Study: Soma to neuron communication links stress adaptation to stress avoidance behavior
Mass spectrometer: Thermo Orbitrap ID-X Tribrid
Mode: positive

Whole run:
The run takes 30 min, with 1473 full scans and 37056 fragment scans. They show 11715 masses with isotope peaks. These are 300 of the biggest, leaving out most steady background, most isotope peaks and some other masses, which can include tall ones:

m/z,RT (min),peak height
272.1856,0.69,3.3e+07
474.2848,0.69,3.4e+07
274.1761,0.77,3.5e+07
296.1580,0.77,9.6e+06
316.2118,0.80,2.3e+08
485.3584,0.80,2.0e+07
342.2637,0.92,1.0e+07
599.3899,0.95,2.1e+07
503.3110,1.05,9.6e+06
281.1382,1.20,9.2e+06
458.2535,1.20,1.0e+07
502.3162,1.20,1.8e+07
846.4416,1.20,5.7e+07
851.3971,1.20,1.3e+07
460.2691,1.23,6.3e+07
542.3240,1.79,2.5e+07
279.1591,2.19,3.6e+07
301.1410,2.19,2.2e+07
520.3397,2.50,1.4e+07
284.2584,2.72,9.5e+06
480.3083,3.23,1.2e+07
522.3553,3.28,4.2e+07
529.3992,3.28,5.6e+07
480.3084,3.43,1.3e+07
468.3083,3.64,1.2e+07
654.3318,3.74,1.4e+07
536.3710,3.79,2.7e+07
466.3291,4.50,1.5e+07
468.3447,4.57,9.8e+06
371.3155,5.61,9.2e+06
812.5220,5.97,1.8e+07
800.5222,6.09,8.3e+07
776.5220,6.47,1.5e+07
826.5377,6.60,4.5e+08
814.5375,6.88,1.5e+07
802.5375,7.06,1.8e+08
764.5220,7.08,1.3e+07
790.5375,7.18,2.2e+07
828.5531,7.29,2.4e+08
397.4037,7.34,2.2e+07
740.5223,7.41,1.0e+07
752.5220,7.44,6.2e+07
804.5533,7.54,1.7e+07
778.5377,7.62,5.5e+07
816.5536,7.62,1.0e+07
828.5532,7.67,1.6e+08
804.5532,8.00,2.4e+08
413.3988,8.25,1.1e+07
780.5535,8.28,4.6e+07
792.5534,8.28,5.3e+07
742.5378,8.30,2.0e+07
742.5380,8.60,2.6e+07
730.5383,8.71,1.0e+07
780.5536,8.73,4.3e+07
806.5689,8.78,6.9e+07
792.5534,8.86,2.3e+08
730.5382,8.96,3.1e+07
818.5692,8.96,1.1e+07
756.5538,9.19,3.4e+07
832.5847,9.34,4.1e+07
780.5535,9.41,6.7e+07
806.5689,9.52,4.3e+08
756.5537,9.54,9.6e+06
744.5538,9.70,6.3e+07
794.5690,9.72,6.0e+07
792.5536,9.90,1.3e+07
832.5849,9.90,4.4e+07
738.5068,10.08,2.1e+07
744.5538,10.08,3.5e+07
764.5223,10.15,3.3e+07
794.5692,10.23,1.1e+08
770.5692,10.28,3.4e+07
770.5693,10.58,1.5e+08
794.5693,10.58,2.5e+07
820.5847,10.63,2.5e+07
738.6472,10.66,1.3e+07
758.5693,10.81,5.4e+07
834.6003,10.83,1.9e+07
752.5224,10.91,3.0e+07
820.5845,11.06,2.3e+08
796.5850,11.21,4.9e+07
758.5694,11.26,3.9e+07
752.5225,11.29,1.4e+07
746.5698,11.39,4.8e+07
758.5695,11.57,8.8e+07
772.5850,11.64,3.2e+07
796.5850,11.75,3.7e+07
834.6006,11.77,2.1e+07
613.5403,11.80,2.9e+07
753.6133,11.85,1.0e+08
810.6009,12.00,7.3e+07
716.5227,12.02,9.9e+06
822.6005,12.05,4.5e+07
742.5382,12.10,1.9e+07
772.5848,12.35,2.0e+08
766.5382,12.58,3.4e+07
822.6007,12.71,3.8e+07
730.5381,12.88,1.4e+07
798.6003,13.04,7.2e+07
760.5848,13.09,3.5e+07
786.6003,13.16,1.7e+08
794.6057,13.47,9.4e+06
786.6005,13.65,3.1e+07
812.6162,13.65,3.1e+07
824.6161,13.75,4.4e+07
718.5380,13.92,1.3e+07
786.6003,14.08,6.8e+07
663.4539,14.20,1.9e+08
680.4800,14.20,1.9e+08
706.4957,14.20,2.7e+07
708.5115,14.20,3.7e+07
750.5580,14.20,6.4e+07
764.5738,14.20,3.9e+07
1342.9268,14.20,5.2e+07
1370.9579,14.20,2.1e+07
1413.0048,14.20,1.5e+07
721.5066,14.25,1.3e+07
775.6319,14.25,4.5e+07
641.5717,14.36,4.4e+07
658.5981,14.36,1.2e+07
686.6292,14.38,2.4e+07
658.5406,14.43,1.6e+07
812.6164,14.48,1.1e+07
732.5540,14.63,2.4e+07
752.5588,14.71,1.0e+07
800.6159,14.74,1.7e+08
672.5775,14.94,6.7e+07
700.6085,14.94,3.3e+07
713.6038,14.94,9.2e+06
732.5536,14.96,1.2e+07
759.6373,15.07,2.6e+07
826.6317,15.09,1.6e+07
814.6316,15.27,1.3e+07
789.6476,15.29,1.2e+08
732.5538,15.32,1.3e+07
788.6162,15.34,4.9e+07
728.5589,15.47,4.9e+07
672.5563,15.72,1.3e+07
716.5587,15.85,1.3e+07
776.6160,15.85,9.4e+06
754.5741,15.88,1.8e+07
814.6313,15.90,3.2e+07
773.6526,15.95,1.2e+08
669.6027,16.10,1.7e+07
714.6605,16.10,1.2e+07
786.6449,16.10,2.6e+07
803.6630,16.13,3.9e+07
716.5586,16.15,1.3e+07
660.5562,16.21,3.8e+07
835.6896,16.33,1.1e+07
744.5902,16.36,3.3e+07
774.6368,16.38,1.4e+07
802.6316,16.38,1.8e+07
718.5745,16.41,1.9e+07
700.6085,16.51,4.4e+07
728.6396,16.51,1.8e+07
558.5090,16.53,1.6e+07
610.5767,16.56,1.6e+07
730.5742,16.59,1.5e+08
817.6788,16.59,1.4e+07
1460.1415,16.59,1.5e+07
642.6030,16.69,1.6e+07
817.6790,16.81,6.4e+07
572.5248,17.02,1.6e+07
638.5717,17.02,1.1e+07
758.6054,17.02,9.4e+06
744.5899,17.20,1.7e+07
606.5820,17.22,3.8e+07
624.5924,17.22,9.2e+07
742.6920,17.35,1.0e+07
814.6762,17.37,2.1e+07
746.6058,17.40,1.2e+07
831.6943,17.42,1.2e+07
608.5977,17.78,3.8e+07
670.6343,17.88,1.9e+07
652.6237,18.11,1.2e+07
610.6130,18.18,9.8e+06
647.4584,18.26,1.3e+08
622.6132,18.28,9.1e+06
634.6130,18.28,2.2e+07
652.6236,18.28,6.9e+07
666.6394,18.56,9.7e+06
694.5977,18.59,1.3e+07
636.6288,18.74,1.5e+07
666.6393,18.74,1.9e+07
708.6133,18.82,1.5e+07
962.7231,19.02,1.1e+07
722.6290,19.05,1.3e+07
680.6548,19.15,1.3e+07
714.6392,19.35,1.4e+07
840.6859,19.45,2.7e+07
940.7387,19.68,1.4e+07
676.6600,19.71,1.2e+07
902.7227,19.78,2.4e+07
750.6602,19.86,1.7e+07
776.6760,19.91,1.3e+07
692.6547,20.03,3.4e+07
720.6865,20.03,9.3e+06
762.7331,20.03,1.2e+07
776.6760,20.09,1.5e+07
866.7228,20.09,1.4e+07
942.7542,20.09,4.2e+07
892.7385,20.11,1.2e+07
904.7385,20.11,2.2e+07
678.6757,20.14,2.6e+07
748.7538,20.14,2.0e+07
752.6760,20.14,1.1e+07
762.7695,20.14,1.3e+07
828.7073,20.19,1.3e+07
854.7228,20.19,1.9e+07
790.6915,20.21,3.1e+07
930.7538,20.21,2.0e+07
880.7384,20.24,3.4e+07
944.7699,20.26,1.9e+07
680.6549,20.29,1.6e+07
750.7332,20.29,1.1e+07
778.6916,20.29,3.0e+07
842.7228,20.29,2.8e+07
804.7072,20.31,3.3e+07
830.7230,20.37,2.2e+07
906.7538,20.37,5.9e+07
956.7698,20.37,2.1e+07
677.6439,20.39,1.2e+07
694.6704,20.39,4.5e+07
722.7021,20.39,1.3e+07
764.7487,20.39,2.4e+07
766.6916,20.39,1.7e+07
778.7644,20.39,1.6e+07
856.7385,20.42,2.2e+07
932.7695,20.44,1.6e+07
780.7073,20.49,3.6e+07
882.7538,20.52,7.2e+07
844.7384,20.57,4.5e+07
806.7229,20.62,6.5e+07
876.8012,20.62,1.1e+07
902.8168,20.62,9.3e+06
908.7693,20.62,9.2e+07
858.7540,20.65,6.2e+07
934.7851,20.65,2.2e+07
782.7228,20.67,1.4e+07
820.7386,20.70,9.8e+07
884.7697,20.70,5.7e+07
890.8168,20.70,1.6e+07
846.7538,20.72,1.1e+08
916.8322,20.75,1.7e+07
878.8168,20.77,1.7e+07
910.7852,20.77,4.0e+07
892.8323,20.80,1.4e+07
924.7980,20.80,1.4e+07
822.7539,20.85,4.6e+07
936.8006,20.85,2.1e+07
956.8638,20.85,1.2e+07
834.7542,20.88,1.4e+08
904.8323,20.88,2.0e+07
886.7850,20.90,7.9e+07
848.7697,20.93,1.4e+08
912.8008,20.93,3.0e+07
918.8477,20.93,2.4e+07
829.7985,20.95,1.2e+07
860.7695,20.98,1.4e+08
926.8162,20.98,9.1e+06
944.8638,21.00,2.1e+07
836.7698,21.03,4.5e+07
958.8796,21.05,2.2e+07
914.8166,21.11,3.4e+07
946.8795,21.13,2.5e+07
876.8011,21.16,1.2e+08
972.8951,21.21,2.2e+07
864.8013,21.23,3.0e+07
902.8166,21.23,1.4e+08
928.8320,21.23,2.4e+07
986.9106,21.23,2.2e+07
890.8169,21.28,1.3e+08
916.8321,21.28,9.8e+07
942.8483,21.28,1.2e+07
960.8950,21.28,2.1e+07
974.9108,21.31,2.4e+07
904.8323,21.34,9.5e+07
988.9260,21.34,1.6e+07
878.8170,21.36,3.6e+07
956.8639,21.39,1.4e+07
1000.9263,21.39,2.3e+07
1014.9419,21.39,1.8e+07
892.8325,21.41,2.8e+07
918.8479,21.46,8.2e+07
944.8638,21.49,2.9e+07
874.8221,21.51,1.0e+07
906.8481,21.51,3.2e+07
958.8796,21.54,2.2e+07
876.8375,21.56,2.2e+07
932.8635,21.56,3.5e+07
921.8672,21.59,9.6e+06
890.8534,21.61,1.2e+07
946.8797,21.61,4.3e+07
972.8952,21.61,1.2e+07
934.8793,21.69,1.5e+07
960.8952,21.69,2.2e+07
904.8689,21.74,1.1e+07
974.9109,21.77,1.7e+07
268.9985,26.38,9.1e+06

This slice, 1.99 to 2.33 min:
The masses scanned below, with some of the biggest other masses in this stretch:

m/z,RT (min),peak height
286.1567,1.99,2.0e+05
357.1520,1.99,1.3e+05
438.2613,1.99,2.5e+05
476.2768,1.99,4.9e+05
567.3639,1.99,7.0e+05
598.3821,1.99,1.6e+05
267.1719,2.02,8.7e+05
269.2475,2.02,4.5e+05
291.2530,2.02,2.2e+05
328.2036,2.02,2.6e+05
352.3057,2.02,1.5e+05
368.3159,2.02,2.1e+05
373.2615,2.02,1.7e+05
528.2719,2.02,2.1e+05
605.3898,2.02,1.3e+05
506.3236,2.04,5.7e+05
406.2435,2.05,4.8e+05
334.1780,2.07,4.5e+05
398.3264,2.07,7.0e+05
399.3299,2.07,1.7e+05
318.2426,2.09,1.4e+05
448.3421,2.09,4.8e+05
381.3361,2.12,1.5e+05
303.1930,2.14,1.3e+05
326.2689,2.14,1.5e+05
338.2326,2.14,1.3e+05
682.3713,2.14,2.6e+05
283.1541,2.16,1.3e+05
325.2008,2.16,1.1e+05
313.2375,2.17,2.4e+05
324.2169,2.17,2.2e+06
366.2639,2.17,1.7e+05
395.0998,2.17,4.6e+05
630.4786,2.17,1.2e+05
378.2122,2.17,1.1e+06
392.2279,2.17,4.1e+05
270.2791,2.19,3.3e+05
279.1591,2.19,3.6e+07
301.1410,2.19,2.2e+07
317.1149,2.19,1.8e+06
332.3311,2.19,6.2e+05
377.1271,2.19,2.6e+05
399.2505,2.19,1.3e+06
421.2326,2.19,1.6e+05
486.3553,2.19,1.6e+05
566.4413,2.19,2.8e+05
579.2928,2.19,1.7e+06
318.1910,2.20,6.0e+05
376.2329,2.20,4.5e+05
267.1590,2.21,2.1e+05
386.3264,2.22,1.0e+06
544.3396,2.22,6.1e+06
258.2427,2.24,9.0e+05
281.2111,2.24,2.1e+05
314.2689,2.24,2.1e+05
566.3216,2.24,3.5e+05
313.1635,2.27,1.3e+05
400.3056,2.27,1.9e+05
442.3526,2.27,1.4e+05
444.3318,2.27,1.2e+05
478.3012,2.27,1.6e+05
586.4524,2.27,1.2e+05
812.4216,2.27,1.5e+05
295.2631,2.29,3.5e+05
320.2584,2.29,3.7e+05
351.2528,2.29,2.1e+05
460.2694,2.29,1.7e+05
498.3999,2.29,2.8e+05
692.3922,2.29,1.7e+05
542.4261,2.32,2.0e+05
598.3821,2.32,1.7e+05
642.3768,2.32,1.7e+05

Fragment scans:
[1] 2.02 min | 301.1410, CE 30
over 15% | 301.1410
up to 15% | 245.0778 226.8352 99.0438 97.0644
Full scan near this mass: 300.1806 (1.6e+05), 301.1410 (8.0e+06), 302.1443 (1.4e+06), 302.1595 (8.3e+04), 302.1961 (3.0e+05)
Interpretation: Tentative composition C16H22NaO4+. Confidence 0.68.
Candidates for C16H22O4 [M+Na]+, with the chance of each: 26% Dibutyl phthalate, CCCCOC(=O)c1ccccc1C(=O)OCCCC; 74% something else
Fragment ions: 97.0644 = C6H9O+; 99.0438 = C5H7O2+; 245.0778 = C12H14NaO4+; 301.1410 = C16H22NaO4+ (precursor)

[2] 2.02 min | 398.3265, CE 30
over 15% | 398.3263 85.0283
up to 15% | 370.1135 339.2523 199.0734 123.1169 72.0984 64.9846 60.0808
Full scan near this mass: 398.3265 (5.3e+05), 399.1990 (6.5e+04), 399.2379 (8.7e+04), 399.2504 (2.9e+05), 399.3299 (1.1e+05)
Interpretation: [M+H]+ of CAR 16:1, C23H43NO4 (rule-based lipid annotation). Double-bond position and branching are not determined.
Fragment ions: 60.0808 = C3H10N+; 85.0283 = C4H5O2+; 123.1169 = C9H15+; 339.2523 = C20H35O4+; 398.3263 = C23H44NO4+ (precursor)

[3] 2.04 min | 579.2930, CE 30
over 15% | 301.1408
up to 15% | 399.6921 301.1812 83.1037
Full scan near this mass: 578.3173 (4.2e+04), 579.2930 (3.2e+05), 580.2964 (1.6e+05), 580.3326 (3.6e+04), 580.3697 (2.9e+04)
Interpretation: Appears at about the same time as scan 1, and the two masses fit one molecule, C16H22O4, as [M+Na]+ there and [2M+Na]+ here. The ion is then C32H44NaO8+.
Fragment ions: 301.1408 = C16H22NaO4+

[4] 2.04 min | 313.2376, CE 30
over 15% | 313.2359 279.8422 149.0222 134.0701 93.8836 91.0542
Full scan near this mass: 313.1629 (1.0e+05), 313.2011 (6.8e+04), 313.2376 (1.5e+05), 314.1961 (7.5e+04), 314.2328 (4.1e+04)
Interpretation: Tentative composition C18H33O4+. A better scan would help confirm this. The spectrum may be mixed.

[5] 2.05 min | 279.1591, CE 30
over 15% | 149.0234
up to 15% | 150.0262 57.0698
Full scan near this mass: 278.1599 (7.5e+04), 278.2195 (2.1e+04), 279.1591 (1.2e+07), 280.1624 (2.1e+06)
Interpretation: Appears at about the same time as scan 1, and together they fit one molecule, C16H22O4, as [M+Na]+ there and [M+H]+ here. [M+H]+ of C16H22O4; a weak lead is Dibutyl phthalate, CCCCOC(=O)c1ccccc1C(=O)OCCCC or something close to it. Confidence 0.55. Class: Benzene and substituted derivatives.
Fragment ions: 149.0234 = C8H5O3+

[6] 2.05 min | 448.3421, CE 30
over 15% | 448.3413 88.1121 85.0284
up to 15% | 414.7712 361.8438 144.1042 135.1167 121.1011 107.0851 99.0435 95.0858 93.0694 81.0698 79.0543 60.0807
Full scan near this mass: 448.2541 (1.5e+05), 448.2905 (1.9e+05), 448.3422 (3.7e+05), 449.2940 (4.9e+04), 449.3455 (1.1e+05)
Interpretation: [M+H]+ of C27H45NO4. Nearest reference: CAR 20:4; the fit is partial. Class: acylcarnitine.
Fragment ions: 60.0807 = C3H10N+; 79.0543 = C6H7+; 81.0698 = C6H9+; 85.0284 = C4H5O2+; 93.0694 = C7H9+; 95.0858 = C7H11+; 107.0851 = C8H11+; 121.1011 = C9H13+; 135.1167 = C10H15+; 448.3413 = C27H46NO4+ (precursor)

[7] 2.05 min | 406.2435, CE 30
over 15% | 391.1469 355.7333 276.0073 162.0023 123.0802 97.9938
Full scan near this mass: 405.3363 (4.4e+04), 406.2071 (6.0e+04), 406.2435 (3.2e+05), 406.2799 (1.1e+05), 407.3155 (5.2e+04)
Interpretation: Tentative composition C19H36NO8+. A better scan would help confirm this. Much of the strong signal is not assigned to this ion.

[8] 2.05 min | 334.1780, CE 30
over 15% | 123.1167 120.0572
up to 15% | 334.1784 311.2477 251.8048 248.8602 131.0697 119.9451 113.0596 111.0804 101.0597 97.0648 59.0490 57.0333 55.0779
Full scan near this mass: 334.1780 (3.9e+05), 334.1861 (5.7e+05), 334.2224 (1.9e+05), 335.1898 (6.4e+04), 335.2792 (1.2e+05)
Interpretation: Small ions: 131.0697 C6H11O3+, 123.1167 C9H15+, 113.0596 C6H9O2+, 101.0597 C5H9O2+, 97.0648 C6H9O+. Candidate ion formulas, none certain: C15H29NO5P+ 0.37; C16H29ClNO4+ 0.29. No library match. The spectrum may be mixed.

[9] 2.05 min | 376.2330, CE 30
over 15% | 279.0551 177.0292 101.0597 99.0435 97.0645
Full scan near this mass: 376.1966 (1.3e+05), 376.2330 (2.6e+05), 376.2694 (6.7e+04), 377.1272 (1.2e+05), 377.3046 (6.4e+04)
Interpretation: Tentative composition C18H34NO7+. A better scan would help confirm this. Confidence 0.72.
Fragment ions: 97.0645 = C6H9O+; 99.0435 = C5H7O2+; 101.0597 = C5H9O2+

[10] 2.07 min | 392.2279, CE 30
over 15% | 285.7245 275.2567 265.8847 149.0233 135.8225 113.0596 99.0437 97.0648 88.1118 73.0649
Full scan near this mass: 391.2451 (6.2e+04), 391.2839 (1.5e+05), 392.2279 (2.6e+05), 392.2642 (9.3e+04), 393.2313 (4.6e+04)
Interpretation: Tentative composition C18H34NO8+. A better scan would help confirm this. Confidence 0.78.
Fragment ions: 73.0649 = C4H9O+; 88.1118 = C5H14N+; 97.0648 = C6H9O+; 99.0437 = C5H7O2+; 113.0596 = C6H9O2+; 149.0233 = C8H5O3+

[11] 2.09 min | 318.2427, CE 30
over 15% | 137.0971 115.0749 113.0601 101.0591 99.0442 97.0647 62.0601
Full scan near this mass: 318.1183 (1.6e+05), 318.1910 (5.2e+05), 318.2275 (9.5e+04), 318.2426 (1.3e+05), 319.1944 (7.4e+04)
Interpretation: Ion formula C20H32NO2+; adduct and structure open. Confidence 0.98.
Candidates for C20H28O2 [M+NH4]+, with the chance of each: 8% Methandrostenolone, CC12C=CC(=O)C=C1CCC1C2CCC2(C)C1CCC2(C)O; 92% something else
Fragment ions: 62.0601 = C2H8NO+; 97.0647 = C6H9O+; 99.0442 = C5H7O2+; 101.0591 = C5H9O2+; 113.0601 = C6H9O2+; 115.0749 = C6H11O2+

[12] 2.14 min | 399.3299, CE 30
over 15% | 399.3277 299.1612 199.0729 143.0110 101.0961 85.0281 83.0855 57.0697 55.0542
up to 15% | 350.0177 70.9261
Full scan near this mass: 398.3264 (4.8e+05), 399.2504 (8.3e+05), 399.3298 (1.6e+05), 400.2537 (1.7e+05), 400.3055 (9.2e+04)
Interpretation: Tentative composition C23H44NO4+. What was isolated is the M+1 isotope of that ion. Confidence 0.73. The spectrum may be mixed.

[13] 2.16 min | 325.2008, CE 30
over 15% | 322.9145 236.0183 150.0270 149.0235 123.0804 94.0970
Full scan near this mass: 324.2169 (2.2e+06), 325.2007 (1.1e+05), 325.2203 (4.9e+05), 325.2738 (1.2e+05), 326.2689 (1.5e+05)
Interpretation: Ion formula C18H29O5+; adduct and structure open. A better scan would help confirm this. Much of the strong signal is not assigned to this ion. The spectrum may be mixed.

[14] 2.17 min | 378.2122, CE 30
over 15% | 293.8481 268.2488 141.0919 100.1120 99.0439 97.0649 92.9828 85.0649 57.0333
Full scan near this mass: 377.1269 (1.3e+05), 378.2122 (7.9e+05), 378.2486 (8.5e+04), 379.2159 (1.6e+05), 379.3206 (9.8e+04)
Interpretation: Tentative composition C17H32NO8+. A better scan would help confirm this. Confidence 0.78.
Fragment ions: 57.0333 = C3H5O+; 85.0649 = C5H9O+; 97.0649 = C6H9O+; 99.0439 = C5H7O2+; 100.1120 = C6H14N+

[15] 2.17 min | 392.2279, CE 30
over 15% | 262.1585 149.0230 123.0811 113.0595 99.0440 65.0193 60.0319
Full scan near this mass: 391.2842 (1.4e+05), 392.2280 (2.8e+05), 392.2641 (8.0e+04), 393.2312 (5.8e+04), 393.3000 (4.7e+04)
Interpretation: Tentative composition C18H34NO8+. A better scan would help confirm this. Confidence 0.78.
Fragment ions: 99.0440 = C5H7O2+; 113.0595 = C6H9O2+; 123.0811 = C8H11O+; 149.0230 = C8H5O3+

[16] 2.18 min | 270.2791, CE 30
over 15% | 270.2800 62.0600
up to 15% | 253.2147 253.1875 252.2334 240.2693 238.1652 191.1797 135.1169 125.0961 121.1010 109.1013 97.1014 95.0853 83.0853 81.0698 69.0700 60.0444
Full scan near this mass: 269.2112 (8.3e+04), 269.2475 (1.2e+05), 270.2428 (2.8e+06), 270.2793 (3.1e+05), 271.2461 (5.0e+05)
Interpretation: Ion formula C17H36NO+; adduct and structure open. Confidence 0.98.
Candidates for C17H35NO [M+H]+, with the chance of each: 18% 2-(pentadec-1-enylamino)ethanol, CCCCCCCCCCCCCC=CNCCO; 82% something else
Fragment ions: 62.0600 = C2H8NO+; 69.0700 = C5H9+; 83.0853 = C6H11+; 95.0853 = C7H11+; 109.1013 = C8H13+; 121.1010 = C9H13+; 270.2800 = C17H36NO+ (precursor)

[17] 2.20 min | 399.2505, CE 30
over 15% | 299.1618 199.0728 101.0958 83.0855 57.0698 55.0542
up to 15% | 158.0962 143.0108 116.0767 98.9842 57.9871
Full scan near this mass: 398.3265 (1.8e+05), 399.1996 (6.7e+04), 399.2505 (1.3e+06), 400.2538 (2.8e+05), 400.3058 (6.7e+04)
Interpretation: C18H39O7P, seen as [M+H]+; assigned to Tri(butoxyethyl)phosphate, CCCCOCCOP(=O)(OCCOCCCC)OCCOCCCC. Confidence 0.96. Class: Organic phosphoric acids and derivatives.
Candidates for C18H39O7P [M+H]+, with the chance of each: 96% Tri(butoxyethyl)phosphate, CCCCOCCOP(=O)(OCCOCCCC)OCCOCCCC; 4% something else
Fragment ions: 55.0542 = C4H7+; 57.0698 = C4H9+; 83.0855 = C6H11+; 98.9842 = H4O4P+; 101.0958 = C6H13O+; 143.0108 = C2H8O5P+; 199.0728 = C6H16O5P+; 299.1618 = C12H28O6P+

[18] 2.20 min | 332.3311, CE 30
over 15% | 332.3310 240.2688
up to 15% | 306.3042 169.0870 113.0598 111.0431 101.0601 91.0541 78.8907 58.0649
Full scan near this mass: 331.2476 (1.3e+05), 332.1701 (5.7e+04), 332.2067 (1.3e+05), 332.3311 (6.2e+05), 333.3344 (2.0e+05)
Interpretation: Benzyl-dimethyl-tetradecylammonium, CCCCCCCCCCCCCC[N+](C)(C)Cc1ccccc1 or a close isomer (C23H42N, [M]+). Confidence 0.90. Class: Benzene and substituted derivatives.
Fragment ions: 58.0649 = C3H8N+; 91.0541 = C7H7+; 240.2688 = C16H34N+; 332.3310 = C23H42N+ (precursor)

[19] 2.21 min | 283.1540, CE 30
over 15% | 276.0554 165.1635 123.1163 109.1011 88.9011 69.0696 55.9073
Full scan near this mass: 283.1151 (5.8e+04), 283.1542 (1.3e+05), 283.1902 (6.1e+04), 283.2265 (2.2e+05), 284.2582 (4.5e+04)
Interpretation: Tentative composition C15H23O5+. Confidence 0.61. The spectrum may be mixed.
Fragment ions: 69.0696 = C5H9+; 109.1011 = C8H13+; 123.1163 = C9H15+; 165.1635 = C12H21+

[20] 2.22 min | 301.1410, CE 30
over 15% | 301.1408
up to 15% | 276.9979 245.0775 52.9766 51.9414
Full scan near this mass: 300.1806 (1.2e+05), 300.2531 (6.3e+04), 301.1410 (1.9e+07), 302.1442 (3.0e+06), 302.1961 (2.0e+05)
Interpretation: Elutes with scan 5, and the two masses fit one molecule, C16H22O4, as [M+H]+ there and [M+Na]+ here. The ion is then C16H22NaO4+.

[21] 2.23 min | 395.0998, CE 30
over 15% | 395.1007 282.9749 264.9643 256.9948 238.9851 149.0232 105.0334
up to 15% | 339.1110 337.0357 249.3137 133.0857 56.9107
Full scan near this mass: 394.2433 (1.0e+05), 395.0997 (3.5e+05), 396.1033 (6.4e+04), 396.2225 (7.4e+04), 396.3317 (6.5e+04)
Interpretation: Small ions: 133.0857 C6H13O3+. Candidate ion formulas, none certain: C18H20ClN2O6+ 0.17. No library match.

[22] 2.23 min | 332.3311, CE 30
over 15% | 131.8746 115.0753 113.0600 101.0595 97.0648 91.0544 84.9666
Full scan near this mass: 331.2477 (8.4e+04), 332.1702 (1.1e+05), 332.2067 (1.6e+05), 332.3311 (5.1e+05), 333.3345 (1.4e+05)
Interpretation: Ion formula C23H42N+; adduct and structure open. A better scan would help confirm this. Much of the strong signal is not assigned to this ion.

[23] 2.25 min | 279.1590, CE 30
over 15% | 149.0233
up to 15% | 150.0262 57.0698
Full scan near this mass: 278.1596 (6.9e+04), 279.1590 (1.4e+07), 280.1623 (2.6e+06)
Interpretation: This mass peaks at the same time as that of scan 1, and the two masses fit one molecule, C16H22O4, as [M+Na]+ there and [M+H]+ here. [M+H]+ of C16H22O4; a weak lead is Dibutyl phthalate, CCCCOC(=O)c1ccccc1C(=O)OCCCC or something close to it. Confidence 0.55. Class: Benzene and substituted derivatives.
Fragment ions: 149.0233 = C8H5O3+

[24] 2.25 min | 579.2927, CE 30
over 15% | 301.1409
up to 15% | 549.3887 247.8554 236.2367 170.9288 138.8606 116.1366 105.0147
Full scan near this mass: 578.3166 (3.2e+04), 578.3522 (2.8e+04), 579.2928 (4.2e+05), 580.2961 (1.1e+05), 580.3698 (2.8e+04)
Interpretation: This mass peaks at the same time as that of scan 5, and the two masses fit one molecule, C16H22O4, as [M+H]+ there and [2M+Na]+ here. That would make the ion C32H44NaO8+.
Fragment ions: 301.1409 = C16H22NaO4+

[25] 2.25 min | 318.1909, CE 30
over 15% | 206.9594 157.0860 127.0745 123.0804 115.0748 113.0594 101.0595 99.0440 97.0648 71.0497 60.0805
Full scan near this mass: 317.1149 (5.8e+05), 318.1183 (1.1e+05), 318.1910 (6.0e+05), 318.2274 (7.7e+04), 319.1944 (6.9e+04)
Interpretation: Tentative composition C15H28NO6+. Confidence 0.87.
Fragment ions: 71.0497 = C4H7O+; 97.0648 = C6H9O+; 99.0440 = C5H7O2+; 101.0595 = C5H9O2+; 113.0594 = C6H9O2+; 115.0748 = C6H11O2+; 123.0804 = C8H11O+; 127.0745 = C7H11O2+; 157.0860 = C8H13O3+

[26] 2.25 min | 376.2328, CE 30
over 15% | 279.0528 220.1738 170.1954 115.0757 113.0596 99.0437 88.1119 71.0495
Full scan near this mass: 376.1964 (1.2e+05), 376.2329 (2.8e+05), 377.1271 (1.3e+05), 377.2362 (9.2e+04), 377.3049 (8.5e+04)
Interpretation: Tentative composition C18H34NO7+. A better scan would help confirm this. Confidence 0.80.
Fragment ions: 71.0495 = C4H7O+; 88.1119 = C5H14N+; 99.0437 = C5H7O2+; 113.0596 = C6H9O2+; 115.0757 = C6H11O2+

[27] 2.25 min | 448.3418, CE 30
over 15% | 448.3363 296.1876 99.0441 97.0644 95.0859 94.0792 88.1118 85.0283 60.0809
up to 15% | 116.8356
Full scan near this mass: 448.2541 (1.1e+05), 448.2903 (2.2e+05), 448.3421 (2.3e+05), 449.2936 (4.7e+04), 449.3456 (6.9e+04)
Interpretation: Candidate ion formulas, none certain: C27H46NO4+ 0.86. If C27H46NO4+: assigned ions: 99.0441 C5H7O2+, 97.0644 C6H9O+, 95.0859 C7H11+, 88.1118 C5H14N+, 85.0283 C4H5O2+, 60.0809 C3H10N+. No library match. The spectrum may be mixed.

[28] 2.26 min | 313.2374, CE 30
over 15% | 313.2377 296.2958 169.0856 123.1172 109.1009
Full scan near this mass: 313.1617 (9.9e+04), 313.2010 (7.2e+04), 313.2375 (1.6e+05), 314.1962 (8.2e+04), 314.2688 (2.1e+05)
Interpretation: Tentative composition C18H33O4+. Confidence 0.89. The spectrum may be mixed.
Fragment ions: 109.1009 = C8H13+; 123.1172 = C9H15+; 169.0856 = C9H13O3+; 313.2377 = C18H33O4+ (precursor)

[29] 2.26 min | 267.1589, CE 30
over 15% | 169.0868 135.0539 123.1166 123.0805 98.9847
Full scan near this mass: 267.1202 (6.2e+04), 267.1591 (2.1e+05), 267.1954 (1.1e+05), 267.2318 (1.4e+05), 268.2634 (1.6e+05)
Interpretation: Tentative composition C15H23O4+. The spectrum may be mixed.

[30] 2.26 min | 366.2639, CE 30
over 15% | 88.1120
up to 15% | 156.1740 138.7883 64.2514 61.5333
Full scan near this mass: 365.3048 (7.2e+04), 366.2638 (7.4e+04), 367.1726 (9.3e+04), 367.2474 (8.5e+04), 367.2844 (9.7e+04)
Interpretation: Tentative composition C21H36NO4+. A better scan would help confirm this. Confidence 0.88. The spectrum may be mixed.
Fragment ions: 88.1120 = C5H14N+; 156.1740 = C10H22N+

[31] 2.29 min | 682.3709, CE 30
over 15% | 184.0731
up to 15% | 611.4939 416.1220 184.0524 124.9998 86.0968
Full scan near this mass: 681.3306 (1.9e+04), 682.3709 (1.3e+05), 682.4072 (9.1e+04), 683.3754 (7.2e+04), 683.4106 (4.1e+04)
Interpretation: Candidate ion formulas, none certain: C35H57NO10P+ 0.35. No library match.

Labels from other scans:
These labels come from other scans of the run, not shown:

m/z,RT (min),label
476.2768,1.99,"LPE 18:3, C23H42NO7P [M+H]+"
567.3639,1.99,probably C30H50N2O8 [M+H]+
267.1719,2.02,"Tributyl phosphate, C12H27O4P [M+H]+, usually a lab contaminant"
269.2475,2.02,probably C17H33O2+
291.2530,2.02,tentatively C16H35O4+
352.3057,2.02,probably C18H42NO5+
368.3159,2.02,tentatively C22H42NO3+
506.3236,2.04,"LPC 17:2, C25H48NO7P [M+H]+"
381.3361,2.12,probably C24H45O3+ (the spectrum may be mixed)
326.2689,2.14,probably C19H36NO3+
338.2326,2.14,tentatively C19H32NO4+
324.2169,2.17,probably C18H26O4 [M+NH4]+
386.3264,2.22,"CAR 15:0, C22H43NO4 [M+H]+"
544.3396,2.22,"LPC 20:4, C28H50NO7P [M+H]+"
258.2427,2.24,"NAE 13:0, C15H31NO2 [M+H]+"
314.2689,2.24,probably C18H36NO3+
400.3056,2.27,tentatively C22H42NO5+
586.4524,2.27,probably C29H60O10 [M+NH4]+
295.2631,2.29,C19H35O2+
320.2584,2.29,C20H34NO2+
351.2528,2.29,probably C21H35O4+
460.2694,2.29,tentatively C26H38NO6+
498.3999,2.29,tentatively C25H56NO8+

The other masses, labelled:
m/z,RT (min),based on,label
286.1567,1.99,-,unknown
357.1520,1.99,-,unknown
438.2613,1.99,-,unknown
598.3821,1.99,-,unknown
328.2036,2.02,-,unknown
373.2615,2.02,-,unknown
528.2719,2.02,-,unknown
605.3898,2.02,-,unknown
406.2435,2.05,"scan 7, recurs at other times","tentatively C19H36NO8+ (the spectrum may be mixed) (perhaps background, or a peak's tail)"
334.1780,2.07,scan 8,unknown
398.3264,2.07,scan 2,"CAR 16:1, C23H43NO4 [M+H]+"
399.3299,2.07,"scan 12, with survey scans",probably an isotope peak of 398.3264
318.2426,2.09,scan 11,C20H32NO2+
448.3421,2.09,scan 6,"tentatively CAR 20:4 or an isomer, C27H45NO4 [M+H]+"
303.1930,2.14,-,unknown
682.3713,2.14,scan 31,unknown
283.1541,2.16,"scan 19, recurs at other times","tentatively C15H23O5+ (the spectrum may be mixed) (perhaps background, or a peak's tail)"
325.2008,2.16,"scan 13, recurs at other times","probably C18H29O5+ (the spectrum may be mixed) (perhaps background, or a peak's tail)"
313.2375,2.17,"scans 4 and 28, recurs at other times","tentatively C18H33O4+ (the spectrum may be mixed) (perhaps background, or a peak's tail)"
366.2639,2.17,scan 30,tentatively C21H36NO4+ (the spectrum may be mixed)
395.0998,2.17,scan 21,unknown
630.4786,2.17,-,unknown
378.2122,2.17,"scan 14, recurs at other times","tentatively C17H32NO8+ (perhaps background, or a peak's tail)"
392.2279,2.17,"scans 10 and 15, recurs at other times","tentatively C18H34NO8+ (perhaps background, or a peak's tail)"
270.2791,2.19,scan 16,C17H36NO+
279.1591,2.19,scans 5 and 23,"tentatively Dibutyl phthalate or an isomer, C16H22O4 [M+H]+, usually a lab contaminant"
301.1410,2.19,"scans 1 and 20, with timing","probably [M+Na]+ of the molecule that gives 279.1591 (tentatively Dibutyl phthalate or an isomer), usually a lab contaminant"
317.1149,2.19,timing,"probably [M+K]+ of the molecule that gives 279.1591 (tentatively Dibutyl phthalate or an isomer), usually a lab contaminant"
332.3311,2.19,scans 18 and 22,"Benzyl-dimethyl-tetradecylammonium or an isomer, C23H42N [M]+, usually a lab contaminant"
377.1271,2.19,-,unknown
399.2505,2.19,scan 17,"Tri(butoxyethyl)phosphate, C18H39O7P [M+H]+, usually a lab contaminant"
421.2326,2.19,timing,"probably [M+Na]+ of the molecule that gives 399.2505 (Tri(butoxyethyl)phosphate), usually a lab contaminant"
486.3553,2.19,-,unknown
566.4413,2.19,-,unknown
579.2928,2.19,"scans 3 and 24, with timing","probably [2M+Na]+ of the molecule that gives 279.1591 (tentatively Dibutyl phthalate or an isomer), usually a lab contaminant"
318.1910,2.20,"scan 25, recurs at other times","tentatively C15H28NO6+ (perhaps background, or a peak's tail)"
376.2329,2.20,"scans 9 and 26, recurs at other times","tentatively C18H34NO7+ (perhaps background, or a peak's tail)"
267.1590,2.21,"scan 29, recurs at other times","tentatively C15H23O4+ (the spectrum may be mixed) (perhaps background, or a peak's tail)"
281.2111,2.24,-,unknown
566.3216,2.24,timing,probably [M+Na]+ of the molecule that gives 544.3396 (LPC 20:4)
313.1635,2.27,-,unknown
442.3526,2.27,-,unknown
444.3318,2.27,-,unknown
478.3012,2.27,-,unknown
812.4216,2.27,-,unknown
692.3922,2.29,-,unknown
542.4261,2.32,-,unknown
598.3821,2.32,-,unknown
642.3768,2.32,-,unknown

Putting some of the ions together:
- At 2.19 min, 2 masses probably come from one molecule, Tri(butoxyethyl)phosphate (C18H39O7P), usually a lab contaminant: 399.2505 [M+H]+ and 421.2326 [M+Na]+.
- At 2.19 min, 4 masses probably come from one molecule, tentatively Dibutyl phthalate or an isomer (C16H22O4), usually a lab contaminant: 279.1591 [M+H]+, 301.1410 [M+Na]+, 317.1149 [M+K]+ and 579.2928 [2M+Na]+.
- At 2.22 min, 2 masses probably come from one molecule, LPC 20:4 (C28H50NO7P): 544.3396 [M+H]+ and 566.3216 [M+Na]+.